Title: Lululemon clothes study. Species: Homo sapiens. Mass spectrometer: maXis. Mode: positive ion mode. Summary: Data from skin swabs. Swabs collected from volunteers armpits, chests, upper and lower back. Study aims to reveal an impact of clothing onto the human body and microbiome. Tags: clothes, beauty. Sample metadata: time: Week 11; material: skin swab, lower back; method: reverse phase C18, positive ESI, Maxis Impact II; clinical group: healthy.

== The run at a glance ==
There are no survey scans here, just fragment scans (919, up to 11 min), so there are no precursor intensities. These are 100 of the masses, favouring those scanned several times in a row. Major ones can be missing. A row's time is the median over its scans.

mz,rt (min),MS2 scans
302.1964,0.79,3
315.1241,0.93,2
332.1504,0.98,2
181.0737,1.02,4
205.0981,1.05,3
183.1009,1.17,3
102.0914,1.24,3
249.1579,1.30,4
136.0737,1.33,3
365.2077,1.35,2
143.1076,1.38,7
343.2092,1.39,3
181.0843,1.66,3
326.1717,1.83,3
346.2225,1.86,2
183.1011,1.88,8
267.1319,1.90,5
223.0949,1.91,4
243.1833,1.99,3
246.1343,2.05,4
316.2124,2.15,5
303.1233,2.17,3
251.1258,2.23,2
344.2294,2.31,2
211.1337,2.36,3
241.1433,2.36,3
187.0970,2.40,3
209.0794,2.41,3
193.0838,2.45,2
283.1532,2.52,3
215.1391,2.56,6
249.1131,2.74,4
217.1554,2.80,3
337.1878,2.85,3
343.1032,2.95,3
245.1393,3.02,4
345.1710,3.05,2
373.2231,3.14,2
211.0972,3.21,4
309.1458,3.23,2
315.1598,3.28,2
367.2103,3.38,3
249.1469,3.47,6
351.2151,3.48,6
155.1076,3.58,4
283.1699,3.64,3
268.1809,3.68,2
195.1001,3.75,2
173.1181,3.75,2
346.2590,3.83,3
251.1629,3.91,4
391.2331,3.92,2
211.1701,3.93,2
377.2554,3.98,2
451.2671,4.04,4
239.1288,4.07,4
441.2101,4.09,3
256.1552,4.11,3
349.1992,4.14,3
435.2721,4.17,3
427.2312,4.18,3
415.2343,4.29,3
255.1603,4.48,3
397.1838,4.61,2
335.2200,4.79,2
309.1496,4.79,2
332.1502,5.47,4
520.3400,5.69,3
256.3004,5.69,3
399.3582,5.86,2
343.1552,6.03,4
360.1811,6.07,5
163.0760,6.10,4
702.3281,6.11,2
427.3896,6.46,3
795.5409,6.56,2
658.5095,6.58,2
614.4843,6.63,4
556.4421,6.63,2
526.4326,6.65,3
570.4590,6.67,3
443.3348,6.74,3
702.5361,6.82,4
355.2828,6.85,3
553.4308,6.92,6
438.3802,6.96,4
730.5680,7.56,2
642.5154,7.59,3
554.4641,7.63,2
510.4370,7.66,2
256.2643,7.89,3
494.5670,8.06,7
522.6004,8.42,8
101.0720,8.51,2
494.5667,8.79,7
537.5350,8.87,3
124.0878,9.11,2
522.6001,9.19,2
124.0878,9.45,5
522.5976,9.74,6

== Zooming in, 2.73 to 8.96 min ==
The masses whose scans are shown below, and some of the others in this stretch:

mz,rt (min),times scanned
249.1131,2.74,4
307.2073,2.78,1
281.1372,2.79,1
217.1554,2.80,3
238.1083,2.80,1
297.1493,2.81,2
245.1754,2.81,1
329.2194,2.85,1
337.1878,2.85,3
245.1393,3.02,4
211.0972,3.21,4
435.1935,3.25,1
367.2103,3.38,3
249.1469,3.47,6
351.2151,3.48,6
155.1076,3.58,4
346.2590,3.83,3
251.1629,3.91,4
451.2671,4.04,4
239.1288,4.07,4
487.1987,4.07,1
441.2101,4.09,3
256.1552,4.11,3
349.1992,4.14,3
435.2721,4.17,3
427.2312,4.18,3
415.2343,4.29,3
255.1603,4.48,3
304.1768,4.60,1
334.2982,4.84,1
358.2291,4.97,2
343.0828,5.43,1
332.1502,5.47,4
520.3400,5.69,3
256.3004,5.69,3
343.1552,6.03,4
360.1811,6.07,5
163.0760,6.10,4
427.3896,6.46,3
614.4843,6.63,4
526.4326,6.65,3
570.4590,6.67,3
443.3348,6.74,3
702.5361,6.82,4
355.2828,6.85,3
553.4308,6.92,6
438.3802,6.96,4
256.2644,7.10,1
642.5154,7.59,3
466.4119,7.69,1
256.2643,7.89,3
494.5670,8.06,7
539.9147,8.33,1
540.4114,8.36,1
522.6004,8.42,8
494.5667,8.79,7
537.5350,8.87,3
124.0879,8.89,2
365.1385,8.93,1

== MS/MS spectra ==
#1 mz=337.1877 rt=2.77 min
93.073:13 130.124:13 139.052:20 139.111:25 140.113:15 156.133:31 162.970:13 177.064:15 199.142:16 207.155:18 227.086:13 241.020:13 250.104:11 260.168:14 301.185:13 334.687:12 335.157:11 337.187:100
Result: No confident match or formula.

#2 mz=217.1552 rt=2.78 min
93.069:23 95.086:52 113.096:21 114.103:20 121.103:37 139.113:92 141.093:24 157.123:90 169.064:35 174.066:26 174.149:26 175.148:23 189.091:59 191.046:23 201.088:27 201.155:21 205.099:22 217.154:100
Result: Best ion formula, uncertain: C10H21N2O3+. A better scan would help confirm this.

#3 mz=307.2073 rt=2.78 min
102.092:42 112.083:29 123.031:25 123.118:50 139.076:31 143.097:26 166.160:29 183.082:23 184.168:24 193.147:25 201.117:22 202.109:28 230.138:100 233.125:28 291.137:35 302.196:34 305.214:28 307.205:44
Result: Low-mass fragments fit 123.118 C9H15+.

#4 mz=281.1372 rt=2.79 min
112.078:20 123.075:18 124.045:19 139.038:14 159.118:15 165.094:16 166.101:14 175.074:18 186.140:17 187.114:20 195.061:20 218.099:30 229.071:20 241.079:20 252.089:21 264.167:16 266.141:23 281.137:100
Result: Best ion formula, uncertain: C15H21O5+. A better scan would help confirm this. Much of the strong signal is not assigned to this ion.

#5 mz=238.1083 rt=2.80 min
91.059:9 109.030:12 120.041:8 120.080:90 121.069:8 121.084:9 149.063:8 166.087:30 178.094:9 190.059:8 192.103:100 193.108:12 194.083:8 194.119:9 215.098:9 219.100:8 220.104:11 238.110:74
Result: [M+H]+ of C12H15NO4; best candidate, uncertain: N-lactoyl-phenylalanine, CC(O)C(=O)NC(Cc1ccccc1)C(=O)O. Estimated probability 0.57.
Peak assignments:
  109.030 C6H5O2+
  120.080 C8H10N+
  166.087 C9H12NO2+
  192.103 C11H14NO2+
  194.083 C10H12NO3+
  194.119 C11H16NO2+
  238.110 C12H16NO4+ precursor
Ranked candidates for C12H15NO4 [M+H]+:
  N-lactoyl-phenylalanine, CC(O)C(=O)NC(Cc1ccccc1)C(=O)O (0.57)
  3-hydroxypropionyl phenylalanine, O=C(CCO)NC(Cc1ccccc1)C(=O)O (0.07)
  not listed (0.36)

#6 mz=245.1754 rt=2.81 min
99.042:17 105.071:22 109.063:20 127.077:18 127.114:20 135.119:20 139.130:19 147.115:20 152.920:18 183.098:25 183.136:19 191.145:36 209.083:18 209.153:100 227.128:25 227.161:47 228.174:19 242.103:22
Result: Best ion formula, uncertain: C13H25O4+. A better scan would help confirm this.

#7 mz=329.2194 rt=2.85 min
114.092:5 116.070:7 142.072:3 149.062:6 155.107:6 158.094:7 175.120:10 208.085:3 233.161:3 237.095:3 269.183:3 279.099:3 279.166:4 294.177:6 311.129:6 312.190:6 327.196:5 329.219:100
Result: Best ion formula, uncertain: C15H29N4O4+. A better scan would help confirm this. Estimated probability 0.83.
Peak assignments:
  114.092 C6H12NO+
  116.070 C5H10NO2+
  149.062 C9H9O2+
  155.107 C9H15O2+
  175.120 C6H15N4O2+
  233.161 C9H21N4O3+
  269.183 C14H25N2O3+
  312.190 C15H26N3O4+
  329.219 C15H29N4O4+ precursor

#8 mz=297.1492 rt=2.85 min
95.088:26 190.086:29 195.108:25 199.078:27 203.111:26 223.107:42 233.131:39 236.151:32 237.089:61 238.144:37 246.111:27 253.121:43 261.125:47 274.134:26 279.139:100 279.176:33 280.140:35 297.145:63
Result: Best ion formula, uncertain: C19H21O3+. Much of the strong signal is not assigned to this ion.

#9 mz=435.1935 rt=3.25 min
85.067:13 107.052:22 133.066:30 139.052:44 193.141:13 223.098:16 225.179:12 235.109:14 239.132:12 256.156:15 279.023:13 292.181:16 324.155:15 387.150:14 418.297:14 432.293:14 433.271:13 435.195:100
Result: Low-mass fragments fit 85.067 C5H9O+.

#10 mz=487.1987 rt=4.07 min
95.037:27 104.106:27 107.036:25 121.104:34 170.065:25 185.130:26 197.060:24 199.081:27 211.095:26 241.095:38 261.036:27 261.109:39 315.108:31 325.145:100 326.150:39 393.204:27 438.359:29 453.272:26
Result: Mass differences fit C6H10O5 to 325.145. Low-mass fragments fit 104.106 C5H14NO+.

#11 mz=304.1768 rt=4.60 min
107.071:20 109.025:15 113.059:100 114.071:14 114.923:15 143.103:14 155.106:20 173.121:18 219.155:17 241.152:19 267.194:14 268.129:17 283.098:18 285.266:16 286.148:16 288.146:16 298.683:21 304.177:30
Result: The ion is C14H26NO6+. A better scan would help confirm this.

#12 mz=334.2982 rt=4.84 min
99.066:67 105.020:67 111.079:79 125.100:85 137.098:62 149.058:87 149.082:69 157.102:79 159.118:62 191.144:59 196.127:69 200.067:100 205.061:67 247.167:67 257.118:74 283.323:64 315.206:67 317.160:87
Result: Best ion formula, uncertain: C18H40NO4+. This ion alone may not settle the call. Much of the strong signal is not assigned to this ion.

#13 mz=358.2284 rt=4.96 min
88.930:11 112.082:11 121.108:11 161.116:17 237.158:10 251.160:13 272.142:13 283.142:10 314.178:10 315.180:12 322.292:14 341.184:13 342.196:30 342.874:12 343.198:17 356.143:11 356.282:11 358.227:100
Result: Likely CNc1ccc(C(=C2C=CC(=[N+](C)C)C=C2)c2ccc(N(C)C)cc2)cc1 (C24H28N3, [M]+). Much of the strong signal is not assigned to this ion.

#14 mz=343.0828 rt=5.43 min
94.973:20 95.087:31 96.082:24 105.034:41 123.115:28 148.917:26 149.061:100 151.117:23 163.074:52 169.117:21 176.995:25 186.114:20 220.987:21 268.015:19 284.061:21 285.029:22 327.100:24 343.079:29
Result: Low-mass fragments fit 96.082 C6H10N+, 95.087 C7H11+.

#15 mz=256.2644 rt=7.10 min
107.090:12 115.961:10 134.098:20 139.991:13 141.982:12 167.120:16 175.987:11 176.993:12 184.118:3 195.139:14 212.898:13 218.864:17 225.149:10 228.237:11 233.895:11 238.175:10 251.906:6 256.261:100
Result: Best ion formula, uncertain: C16H34NO+. A better scan would help confirm this. Much of the strong signal is not assigned to this ion.

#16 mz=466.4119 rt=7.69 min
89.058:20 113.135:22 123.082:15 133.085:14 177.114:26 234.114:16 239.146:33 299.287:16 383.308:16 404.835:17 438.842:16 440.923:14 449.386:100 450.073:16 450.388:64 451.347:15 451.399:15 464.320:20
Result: Best ion formula, uncertain: C25H56NO6+. This ion alone may not settle the call.

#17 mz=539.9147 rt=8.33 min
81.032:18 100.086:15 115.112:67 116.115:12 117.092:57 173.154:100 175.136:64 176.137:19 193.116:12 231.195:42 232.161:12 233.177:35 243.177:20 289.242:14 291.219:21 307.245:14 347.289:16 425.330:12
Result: Unassigned.

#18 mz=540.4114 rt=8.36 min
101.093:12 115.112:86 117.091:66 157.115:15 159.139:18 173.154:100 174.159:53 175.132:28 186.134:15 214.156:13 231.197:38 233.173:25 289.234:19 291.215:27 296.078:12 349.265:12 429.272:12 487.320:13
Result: Low-mass fragments fit 174.159 C8H20N3O+.

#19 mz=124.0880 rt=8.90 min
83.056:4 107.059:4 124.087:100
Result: Ion C6H10N3+, likely [M+H]+ of C6H9N3; structure open. Estimated probability 0.99.
Peak assignments:
  107.059 C6H7N2+
  124.087 C6H10N3+ precursor
Ranked candidates for C6H9N3 [M+H]+:
  2-amino-4,6-dimethylpyrimidine, Cc1cc(C)nc(N)n1 (0.33)
  2,5-dimethylpyrimidin-4-amine, Cc1ncc(C)c(N)n1 (0.05)
  not listed (0.62)

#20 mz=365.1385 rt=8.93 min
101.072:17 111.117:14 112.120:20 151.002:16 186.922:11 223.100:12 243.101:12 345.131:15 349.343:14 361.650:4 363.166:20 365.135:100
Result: Mass differences fit HF to 345.131. Low-mass fragments fit 111.117 C8H15+, 101.072 C4H9N2O+.

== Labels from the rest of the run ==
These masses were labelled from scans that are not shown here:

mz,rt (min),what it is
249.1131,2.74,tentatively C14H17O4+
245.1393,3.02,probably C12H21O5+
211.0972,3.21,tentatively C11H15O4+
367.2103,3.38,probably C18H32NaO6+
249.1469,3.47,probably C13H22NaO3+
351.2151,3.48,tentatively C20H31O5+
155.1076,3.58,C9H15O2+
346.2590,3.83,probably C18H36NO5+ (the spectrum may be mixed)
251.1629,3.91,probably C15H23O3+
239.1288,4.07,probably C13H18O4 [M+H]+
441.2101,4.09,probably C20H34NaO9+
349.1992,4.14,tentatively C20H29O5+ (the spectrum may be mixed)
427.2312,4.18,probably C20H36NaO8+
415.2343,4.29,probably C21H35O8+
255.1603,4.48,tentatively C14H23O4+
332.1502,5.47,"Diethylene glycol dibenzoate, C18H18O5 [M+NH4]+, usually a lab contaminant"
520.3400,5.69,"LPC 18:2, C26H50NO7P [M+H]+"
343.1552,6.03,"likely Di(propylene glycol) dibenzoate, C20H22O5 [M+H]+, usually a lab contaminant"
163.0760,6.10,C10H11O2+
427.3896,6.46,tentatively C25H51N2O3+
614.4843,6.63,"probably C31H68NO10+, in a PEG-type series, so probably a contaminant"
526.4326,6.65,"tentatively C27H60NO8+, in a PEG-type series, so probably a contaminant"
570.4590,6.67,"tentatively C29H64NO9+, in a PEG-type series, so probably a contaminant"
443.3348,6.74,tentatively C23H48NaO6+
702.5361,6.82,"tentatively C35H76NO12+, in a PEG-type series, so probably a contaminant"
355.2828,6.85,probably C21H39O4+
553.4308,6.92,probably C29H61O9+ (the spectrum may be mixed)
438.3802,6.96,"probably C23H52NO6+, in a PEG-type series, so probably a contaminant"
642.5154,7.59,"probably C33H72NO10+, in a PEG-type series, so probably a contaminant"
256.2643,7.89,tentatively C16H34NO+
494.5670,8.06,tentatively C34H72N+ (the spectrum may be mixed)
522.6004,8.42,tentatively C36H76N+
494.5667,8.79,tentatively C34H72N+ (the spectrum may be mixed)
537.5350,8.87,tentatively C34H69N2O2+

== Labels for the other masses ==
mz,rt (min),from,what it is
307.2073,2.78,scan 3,no label
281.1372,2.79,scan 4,tentatively C15H21O5+ (the spectrum may be mixed)
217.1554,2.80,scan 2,tentatively C10H21N2O3+
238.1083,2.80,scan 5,"tentatively N-lactoyl-phenylalanine, C12H15NO4 [M+H]+"
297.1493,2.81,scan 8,tentatively C19H21O3+ (the spectrum may be mixed)
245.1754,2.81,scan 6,tentatively C13H25O4+
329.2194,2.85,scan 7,tentatively C15H29N4O4+
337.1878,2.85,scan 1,no label
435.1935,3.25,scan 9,no label
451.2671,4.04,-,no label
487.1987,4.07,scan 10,no label
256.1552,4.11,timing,probably [M+NH4]+ of the molecule that gives 239.1288 (C13H18O4)
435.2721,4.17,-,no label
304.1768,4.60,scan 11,probably C14H26NO6+
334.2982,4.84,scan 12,tentatively C18H40NO4+ (the spectrum may be mixed)
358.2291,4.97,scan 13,"likely CNc1ccc(C(=C2C=CC(=[N+](C)C)C=C2)c2ccc(N(C)C)cc2)cc1, C24H28N3 [M]+ (the spectrum may be mixed), usually a lab contaminant"
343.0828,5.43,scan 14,no label
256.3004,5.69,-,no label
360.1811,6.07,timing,"probably [M+NH4]+ of the molecule that gives 343.1552 (likely Di(propylene glycol) dibenzoate), usually a lab contaminant"
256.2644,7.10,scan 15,tentatively C16H34NO+ (the spectrum may be mixed)
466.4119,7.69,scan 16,"tentatively C25H56NO6+, in a PEG-type series, so probably a contaminant"
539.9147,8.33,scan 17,no label
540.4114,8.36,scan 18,no label
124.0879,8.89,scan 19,probably C6H9N3 [M+H]+
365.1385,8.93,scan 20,no label

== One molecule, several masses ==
- At 4.07 min, 2 masses probably come from one molecule, C13H18O4: 239.1288 [M+H]+ and 256.1552 [M+NH4]+.
- At 6.03 min, 2 masses probably come from one molecule, likely Di(propylene glycol) dibenzoate (C20H22O5), usually a lab contaminant: 343.1552 [M+H]+ and 360.1811 [M+NH4]+.